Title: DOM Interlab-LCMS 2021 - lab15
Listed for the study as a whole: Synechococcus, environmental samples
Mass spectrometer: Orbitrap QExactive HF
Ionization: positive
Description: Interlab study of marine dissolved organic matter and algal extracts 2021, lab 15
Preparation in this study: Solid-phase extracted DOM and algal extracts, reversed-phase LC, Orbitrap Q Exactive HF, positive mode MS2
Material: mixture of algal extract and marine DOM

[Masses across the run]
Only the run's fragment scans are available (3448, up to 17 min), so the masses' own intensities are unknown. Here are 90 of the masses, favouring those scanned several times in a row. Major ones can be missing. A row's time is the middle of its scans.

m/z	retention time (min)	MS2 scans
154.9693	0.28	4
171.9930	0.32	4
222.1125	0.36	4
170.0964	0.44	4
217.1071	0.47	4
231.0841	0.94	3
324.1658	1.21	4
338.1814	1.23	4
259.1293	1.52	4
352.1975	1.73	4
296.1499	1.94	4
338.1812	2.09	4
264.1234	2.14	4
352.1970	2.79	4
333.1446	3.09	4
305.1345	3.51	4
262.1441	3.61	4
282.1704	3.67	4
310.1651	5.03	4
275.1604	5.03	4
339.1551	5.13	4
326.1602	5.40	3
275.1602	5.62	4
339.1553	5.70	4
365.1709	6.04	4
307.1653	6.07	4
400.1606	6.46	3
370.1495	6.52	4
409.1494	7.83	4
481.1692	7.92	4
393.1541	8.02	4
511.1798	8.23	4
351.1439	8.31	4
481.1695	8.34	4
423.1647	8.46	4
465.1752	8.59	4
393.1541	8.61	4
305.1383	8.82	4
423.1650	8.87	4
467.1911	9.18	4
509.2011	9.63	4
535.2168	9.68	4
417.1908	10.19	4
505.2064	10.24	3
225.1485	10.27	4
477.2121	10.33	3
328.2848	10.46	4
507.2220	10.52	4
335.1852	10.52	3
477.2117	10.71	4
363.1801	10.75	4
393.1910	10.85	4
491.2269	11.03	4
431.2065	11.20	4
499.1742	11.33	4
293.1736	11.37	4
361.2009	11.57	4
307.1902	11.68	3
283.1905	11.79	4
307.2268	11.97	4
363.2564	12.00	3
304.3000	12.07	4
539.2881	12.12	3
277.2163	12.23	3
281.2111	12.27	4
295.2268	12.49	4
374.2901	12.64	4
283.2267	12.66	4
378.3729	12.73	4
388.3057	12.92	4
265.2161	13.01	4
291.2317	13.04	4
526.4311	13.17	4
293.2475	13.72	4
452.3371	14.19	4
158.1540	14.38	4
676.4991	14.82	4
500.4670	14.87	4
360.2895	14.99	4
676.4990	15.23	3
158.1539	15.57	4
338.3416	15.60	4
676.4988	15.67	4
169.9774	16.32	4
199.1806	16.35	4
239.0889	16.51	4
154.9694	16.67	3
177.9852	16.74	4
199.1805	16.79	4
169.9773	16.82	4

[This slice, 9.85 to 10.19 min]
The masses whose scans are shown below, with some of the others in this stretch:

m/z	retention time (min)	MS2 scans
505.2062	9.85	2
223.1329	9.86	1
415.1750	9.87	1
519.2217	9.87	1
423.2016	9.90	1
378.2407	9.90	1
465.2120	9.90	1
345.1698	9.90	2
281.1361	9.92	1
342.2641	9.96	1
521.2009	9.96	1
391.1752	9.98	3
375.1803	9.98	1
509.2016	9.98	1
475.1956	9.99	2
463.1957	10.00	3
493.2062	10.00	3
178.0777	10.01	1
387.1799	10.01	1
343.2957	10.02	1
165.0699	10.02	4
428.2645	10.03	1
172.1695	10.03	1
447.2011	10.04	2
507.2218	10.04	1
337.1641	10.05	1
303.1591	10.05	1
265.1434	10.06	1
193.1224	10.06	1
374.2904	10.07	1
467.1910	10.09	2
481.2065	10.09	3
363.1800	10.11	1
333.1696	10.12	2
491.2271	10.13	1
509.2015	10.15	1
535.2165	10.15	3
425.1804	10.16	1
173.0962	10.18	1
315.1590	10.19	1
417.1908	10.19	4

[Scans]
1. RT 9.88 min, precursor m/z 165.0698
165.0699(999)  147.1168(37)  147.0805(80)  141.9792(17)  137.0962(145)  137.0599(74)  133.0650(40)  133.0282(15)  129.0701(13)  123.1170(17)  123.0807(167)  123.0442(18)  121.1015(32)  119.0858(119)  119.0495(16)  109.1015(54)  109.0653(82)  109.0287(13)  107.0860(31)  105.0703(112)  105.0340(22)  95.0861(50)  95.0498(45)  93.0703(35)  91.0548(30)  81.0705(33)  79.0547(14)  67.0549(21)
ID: Fragments with one fitting formula: 91.0548 C7H7+. Commonly read as 91.0548 (benzyl or tropylium), though other structures fit.

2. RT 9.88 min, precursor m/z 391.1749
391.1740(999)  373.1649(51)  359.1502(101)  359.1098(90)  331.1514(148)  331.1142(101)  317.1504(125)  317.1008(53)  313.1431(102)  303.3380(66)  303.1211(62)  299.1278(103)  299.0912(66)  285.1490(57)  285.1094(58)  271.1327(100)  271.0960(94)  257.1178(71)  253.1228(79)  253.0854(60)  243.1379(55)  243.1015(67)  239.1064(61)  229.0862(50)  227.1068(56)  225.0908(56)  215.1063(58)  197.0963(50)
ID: C21H27O7+; most likely C21H26O7 as [M+H]+. No structure assigned. Confidence 0.84.
Peak assignments:
- 197.0963 = C14H13O+
- 215.1063 = C14H15O2+
- 225.0908 = C15H13O2+
- 227.1068 = C15H15O2+
- 229.0862 = C14H13O3+
- 239.1064 = C16H15O2+
- 243.1015 = C15H15O3+
- 243.1379 = C16H19O2+
- 253.1228 = C17H17O2+
- 257.1178 = C16H17O3+
- 271.0960 = C16H15O4+
- 271.1327 = C17H19O3+
- 285.1490 = C18H21O3+
- 299.1278 = C18H19O4+ loss of C3H8O3
- 313.1431 = C19H21O4+ loss of C2H6O3
- 359.1502 = C20H23O6+ loss of CH4O
- 373.1649 = C21H25O6+ loss of H2O
- 391.1740 = precursor

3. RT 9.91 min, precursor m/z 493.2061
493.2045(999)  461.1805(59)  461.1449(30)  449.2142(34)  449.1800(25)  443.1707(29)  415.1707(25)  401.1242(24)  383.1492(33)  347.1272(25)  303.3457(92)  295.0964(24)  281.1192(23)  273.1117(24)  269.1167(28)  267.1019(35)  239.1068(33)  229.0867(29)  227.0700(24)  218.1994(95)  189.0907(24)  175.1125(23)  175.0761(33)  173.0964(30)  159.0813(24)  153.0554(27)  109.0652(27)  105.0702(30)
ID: Losses from the precursor: CH4O to 461.1805. Fragments with one fitting formula: 153.0554 C8H9O3+, 109.0652 C7H9O+, 105.0702 C8H9+.

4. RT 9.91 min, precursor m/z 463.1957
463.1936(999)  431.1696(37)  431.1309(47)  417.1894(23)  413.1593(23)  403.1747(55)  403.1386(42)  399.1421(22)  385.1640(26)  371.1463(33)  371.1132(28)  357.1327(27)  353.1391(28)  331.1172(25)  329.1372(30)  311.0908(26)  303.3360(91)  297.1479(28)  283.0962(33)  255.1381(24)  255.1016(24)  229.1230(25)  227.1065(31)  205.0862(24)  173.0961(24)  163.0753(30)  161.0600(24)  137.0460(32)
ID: Losses from the precursor: CH4O to 431.1696, C2H4O2 to 403.1747. Fragments with one fitting formula: 137.0460 C5H5N4O+.

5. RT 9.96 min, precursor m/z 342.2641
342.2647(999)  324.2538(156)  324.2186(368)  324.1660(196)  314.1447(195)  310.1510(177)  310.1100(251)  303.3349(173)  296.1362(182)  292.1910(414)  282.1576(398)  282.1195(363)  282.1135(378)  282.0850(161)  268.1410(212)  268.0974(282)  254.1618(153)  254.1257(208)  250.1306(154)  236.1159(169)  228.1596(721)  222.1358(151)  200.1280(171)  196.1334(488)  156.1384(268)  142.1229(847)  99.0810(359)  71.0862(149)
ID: Tentative composition C19H36NO4+.

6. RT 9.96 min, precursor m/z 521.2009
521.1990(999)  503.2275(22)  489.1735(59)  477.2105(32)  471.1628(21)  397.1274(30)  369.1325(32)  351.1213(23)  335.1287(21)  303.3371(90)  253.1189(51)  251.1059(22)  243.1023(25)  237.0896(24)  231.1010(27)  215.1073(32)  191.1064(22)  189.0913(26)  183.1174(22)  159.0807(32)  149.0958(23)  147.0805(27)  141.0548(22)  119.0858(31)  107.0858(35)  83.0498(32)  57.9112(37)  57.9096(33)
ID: Fragments with one fitting formula: 141.0548 C7H9O3+, 119.0858 C9H11+, 107.0858 C8H11+, 83.0498 C5H7O+.

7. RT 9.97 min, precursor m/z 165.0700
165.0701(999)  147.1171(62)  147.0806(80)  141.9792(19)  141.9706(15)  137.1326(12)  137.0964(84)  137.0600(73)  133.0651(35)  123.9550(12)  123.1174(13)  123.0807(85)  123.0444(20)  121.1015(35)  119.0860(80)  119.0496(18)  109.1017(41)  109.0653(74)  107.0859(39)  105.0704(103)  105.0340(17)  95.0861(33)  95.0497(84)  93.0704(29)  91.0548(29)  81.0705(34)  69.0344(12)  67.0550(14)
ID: Fragments with one fitting formula: 91.0548 C7H7+. Commonly read as 91.0548 (benzyl or tropylium), though other structures fit.

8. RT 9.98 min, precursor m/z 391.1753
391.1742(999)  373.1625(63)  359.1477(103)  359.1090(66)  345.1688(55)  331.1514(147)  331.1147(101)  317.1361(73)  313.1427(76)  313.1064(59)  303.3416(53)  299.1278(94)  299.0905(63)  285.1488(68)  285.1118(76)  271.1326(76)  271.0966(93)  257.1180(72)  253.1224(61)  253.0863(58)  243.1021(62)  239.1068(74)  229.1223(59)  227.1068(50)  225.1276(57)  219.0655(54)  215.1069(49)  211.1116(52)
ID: C21H27O7+; most likely C21H26O7 as [M+H]+. No structure assigned. Confidence 0.85.
Peak assignments:
- 211.1116 = C15H15O+
- 215.1069 = C14H15O2+
- 219.0655 = C12H11O4+
- 225.1276 = C16H17O+
- 227.1068 = C15H15O2+
- 229.1223 = C15H17O2+
- 239.1068 = C16H15O2+
- 243.1021 = C15H15O3+
- 253.1224 = C17H17O2+
- 257.1180 = C16H17O3+
- 271.0966 = C16H15O4+
- 271.1326 = C17H19O3+
- 285.1118 = C17H17O4+
- 285.1488 = C18H21O3+
- 299.1278 = C18H19O4+ loss of C3H8O3
- 391.1742 = precursor

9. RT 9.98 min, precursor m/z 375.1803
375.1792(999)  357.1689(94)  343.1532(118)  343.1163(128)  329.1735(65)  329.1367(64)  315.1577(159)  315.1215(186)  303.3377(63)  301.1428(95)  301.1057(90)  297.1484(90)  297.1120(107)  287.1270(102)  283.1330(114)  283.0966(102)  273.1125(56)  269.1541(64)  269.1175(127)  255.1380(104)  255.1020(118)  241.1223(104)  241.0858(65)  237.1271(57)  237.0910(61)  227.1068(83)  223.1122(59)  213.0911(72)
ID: C21H27O6+; most likely C21H26O6 as [M+H]+. No structure assigned. Confidence 0.82.
Peak assignments:
- 213.0911 = C14H13O2+
- 223.1122 = C16H15O+
- 227.1068 = C15H15O2+
- 237.1271 = C17H17O+
- 241.0858 = C15H13O3+
- 241.1223 = C16H17O2+
- 255.1020 = C16H15O3+
- 255.1380 = C17H19O2+
- 269.1175 = C17H17O3+
- 269.1541 = C18H21O2+
- 273.1125 = C16H17O4+
- 283.1330 = C18H19O3+ loss of C3H8O3
- 297.1120 = C18H17O4+
- 297.1484 = C19H21O3+ loss of C2H6O3
- 357.1689 = C21H25O5+ loss of H2O
- 375.1792 = precursor

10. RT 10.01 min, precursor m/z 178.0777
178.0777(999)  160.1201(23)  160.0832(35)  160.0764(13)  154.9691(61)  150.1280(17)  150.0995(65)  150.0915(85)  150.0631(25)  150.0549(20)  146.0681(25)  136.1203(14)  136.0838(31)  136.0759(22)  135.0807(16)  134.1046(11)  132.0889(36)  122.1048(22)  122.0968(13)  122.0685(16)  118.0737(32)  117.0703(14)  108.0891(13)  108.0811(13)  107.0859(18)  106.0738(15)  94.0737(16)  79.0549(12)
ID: Fragments with one fitting formula: 117.0703 C9H9+.

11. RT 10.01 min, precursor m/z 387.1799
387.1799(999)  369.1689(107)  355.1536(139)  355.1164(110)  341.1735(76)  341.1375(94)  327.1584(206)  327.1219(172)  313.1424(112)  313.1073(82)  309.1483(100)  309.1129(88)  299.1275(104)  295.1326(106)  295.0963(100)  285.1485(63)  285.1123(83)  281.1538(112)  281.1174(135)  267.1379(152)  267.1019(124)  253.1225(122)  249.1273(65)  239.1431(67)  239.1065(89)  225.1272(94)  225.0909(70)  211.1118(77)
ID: Ion formula C22H27O6+; adduct and structure open. Confidence 0.97.
Peak assignments:
- 211.1118 = C15H15O+
- 225.0909 = C15H13O2+
- 225.1272 = C16H17O+
- 239.1065 = C16H15O2+
- 239.1431 = C17H19O+
- 249.1273 = C18H17O+
- 253.1225 = C17H17O2+
- 267.1019 = C17H15O3+
- 267.1379 = C18H19O2+
- 281.1174 = C18H17O3+
- 281.1538 = C19H21O2+
- 285.1123 = C17H17O4+
- 285.1485 = C18H21O3+
- 295.1326 = C19H19O3+ loss of C3H8O3
- 299.1275 = C18H19O4+ loss of C4H8O2
- 309.1129 = C19H17O4+
- 309.1483 = C20H21O3+ loss of C2H6O3
- 313.1073 = C18H17O5+ loss of C4H10O
- 327.1584 = C20H23O4+ loss of C2H4O2
- 355.1536 = C21H23O5+ loss of CH4O
- 387.1799 = precursor

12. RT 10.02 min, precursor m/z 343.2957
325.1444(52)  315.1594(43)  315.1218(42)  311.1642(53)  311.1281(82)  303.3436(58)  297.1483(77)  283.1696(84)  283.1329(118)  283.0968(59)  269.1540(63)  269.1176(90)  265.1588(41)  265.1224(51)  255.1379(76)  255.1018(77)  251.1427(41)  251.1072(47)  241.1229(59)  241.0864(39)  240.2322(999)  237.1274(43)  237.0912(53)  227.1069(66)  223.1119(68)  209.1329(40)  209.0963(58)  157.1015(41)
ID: Ion formula C19H39N2O3+; adduct and structure open. A better scan would help confirm this. Confidence 0.97.
Peak assignments:
- 157.1015 = C12H13+
- 240.2322 = C15H30NO+

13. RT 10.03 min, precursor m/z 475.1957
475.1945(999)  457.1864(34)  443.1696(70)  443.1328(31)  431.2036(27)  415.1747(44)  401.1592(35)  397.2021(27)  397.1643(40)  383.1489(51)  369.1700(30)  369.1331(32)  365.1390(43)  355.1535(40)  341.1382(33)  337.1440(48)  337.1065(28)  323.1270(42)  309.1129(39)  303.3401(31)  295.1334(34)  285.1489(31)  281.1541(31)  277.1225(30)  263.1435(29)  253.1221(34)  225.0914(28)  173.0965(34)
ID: Tentative composition C25H31O9+. A better scan would help confirm this. Confidence 0.77.
Peak assignments:
- 173.0965 = C12H13O+
- 225.0914 = C15H13O2+
- 253.1221 = C17H17O2+
- 263.1435 = C19H19O+
- 277.1225 = C19H17O2+
- 281.1541 = C19H21O2+
- 285.1489 = C18H21O3+
- 295.1334 = C19H19O3+
- 309.1129 = C19H17O4+
- 337.1440 = C21H21O4+
- 341.1382 = C20H21O5+
- 355.1535 = C21H23O5+
- 365.1390 = C22H21O5+
- 369.1331 = C21H21O6+
- 369.1700 = C22H25O5+
- 383.1489 = C22H23O6+ loss of C3H8O3
- 397.1643 = C23H25O6+ loss of C2H6O3
- 397.2021 = C24H29O5+ loss of CH2O4
- 401.1592 = C22H25O7+ loss of C3H6O2
- 415.1747 = C23H27O7+ loss of C2H4O2
- 443.1696 = C24H27O8+ loss of CH4O
- 457.1864 = C25H29O8+ loss of H2O
- 475.1945 = precursor

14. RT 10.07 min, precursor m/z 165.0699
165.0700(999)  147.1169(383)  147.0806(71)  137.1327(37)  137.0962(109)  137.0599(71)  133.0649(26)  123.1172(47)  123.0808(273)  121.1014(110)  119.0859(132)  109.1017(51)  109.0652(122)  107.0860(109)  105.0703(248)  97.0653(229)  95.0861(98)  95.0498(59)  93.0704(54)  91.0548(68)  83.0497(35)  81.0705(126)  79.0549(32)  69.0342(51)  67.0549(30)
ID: Fragments with one fitting formula: 91.0548 C7H7+. Commonly read as 91.0548 (benzyl or tropylium), though other structures fit.

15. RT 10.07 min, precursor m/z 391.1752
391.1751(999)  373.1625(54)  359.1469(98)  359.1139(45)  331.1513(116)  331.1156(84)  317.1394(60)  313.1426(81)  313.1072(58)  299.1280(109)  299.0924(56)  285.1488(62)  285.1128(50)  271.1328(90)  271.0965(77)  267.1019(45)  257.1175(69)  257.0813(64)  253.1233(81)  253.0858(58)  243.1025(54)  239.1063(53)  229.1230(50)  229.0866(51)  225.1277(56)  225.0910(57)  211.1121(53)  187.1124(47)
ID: C21H27O7+; most likely C21H26O7 as [M+H]+. No structure assigned. Confidence 0.85.
Peak assignments:
- 187.1124 = C13H15O+
- 211.1121 = C15H15O+
- 225.0910 = C15H13O2+
- 225.1277 = C16H17O+
- 229.0866 = C14H13O3+
- 229.1230 = C15H17O2+
- 239.1063 = C16H15O2+
- 243.1025 = C15H15O3+
- 253.1233 = C17H17O2+
- 257.0813 = C15H13O4+
- 257.1175 = C16H17O3+
- 271.0965 = C16H15O4+
- 271.1328 = C17H19O3+
- 285.1128 = C17H17O4+
- 285.1488 = C18H21O3+
- 299.1280 = C18H19O4+ loss of C3H8O3
- 313.1072 = C18H17O5+
- 317.1394 = C18H21O5+ loss of C3H6O2
- 391.1751 = precursor

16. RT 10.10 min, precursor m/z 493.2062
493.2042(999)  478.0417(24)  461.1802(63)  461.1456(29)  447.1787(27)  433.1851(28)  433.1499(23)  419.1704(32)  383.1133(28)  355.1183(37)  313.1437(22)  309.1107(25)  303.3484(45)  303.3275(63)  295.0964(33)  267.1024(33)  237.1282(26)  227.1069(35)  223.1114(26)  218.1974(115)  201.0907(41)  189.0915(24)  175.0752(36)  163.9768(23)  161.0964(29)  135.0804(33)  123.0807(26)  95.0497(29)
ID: Losses from the precursor: CH4O to 461.1802, C2H4O2 to 433.1851, C6H12O6 to 313.1437. Fragments with one fitting formula: 135.0804 C9H11O+, 123.0807 C8H11O+, 95.0497 C6H7O+.

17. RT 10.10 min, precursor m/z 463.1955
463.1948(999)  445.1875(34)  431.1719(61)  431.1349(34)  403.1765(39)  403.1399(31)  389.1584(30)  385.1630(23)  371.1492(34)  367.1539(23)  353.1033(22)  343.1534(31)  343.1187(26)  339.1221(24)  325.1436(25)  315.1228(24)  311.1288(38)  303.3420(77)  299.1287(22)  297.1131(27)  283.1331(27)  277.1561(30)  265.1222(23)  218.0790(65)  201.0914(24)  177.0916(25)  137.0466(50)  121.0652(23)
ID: Tentative composition C24H31O9+. Confidence 0.81.
Peak assignments:
- 121.0652 = C8H9O+
- 177.0916 = C11H13O2+
- 201.0914 = C13H13O2+
- 265.1222 = C18H17O2+
- 283.1331 = C18H19O3+
- 297.1131 = C18H17O4+
- 299.1287 = C18H19O4+
- 311.1288 = C19H19O4+
- 315.1228 = C18H19O5+
- 325.1436 = C20H21O4+
- 343.1187 = C19H19O6+
- 343.1534 = C20H23O5+
- 367.1539 = C22H23O5+
- 371.1492 = C21H23O6+ loss of C3H8O3
- 403.1399 = C21H23O8+ loss of C3H8O
- 403.1765 = C22H27O7+ loss of C2H4O2
- 431.1719 = C23H27O8+ loss of CH4O
- 445.1875 = C24H29O8+ loss of H2O
- 463.1948 = precursor
Structure candidates for C24H30O9 [M+H]+, most likely first:
- COC(=O)C1CC(OC(C)=O)C(=O)C2C1(C)CCC1C(=O)OC(C(O)c3ccco3)CC12C (0.13)
- C=C(C)C1CC=C2C(=O)OC(CC(C)(O)C=C3C=C(C(=O)OC)C(OC)(C1)O3)C2OC(C)=O (0.03)
- other (0.84)

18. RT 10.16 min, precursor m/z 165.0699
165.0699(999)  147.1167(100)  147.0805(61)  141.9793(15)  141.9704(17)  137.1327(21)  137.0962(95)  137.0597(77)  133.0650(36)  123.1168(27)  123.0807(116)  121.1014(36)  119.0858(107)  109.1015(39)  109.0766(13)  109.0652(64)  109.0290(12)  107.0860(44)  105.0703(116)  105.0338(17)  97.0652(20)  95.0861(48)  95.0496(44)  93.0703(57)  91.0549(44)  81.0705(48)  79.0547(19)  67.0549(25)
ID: Fragments with one fitting formula: 91.0549 C7H7+. Commonly read as 91.0549 (benzyl or tropylium), though other structures fit.

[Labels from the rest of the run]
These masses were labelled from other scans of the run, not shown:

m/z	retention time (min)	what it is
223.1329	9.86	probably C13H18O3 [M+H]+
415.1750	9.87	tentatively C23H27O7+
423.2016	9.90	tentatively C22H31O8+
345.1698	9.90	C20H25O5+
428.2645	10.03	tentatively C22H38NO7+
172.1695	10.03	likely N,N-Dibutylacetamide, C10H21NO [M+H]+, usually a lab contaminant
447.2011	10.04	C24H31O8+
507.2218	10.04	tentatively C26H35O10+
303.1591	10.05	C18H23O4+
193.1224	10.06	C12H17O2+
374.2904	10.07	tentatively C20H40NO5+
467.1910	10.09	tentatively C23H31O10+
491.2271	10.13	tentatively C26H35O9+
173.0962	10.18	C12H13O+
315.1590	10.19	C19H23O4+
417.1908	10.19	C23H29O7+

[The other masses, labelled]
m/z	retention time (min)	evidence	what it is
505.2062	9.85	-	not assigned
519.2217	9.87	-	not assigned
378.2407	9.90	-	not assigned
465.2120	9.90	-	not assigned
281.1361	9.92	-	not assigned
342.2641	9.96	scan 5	tentatively C19H36NO4+
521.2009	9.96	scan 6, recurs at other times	not assigned (perhaps background, or a peak's tail)
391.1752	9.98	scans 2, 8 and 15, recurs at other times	probably C21H26O7 [M+H]+ (perhaps background, or a peak's tail)
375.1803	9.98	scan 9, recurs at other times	probably C21H26O6 [M+H]+ (perhaps background, or a peak's tail)
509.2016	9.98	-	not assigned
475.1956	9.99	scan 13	tentatively C25H31O9+
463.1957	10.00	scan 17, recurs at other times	tentatively C24H31O9+ (perhaps background, or a peak's tail)
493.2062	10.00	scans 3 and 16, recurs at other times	not assigned (perhaps background, or a peak's tail)
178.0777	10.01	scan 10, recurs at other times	not assigned (perhaps background, or a peak's tail)
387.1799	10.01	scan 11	C22H27O6+
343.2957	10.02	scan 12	probably C19H39N2O3+
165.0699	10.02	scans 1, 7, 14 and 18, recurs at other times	not assigned (perhaps background, or a peak's tail)
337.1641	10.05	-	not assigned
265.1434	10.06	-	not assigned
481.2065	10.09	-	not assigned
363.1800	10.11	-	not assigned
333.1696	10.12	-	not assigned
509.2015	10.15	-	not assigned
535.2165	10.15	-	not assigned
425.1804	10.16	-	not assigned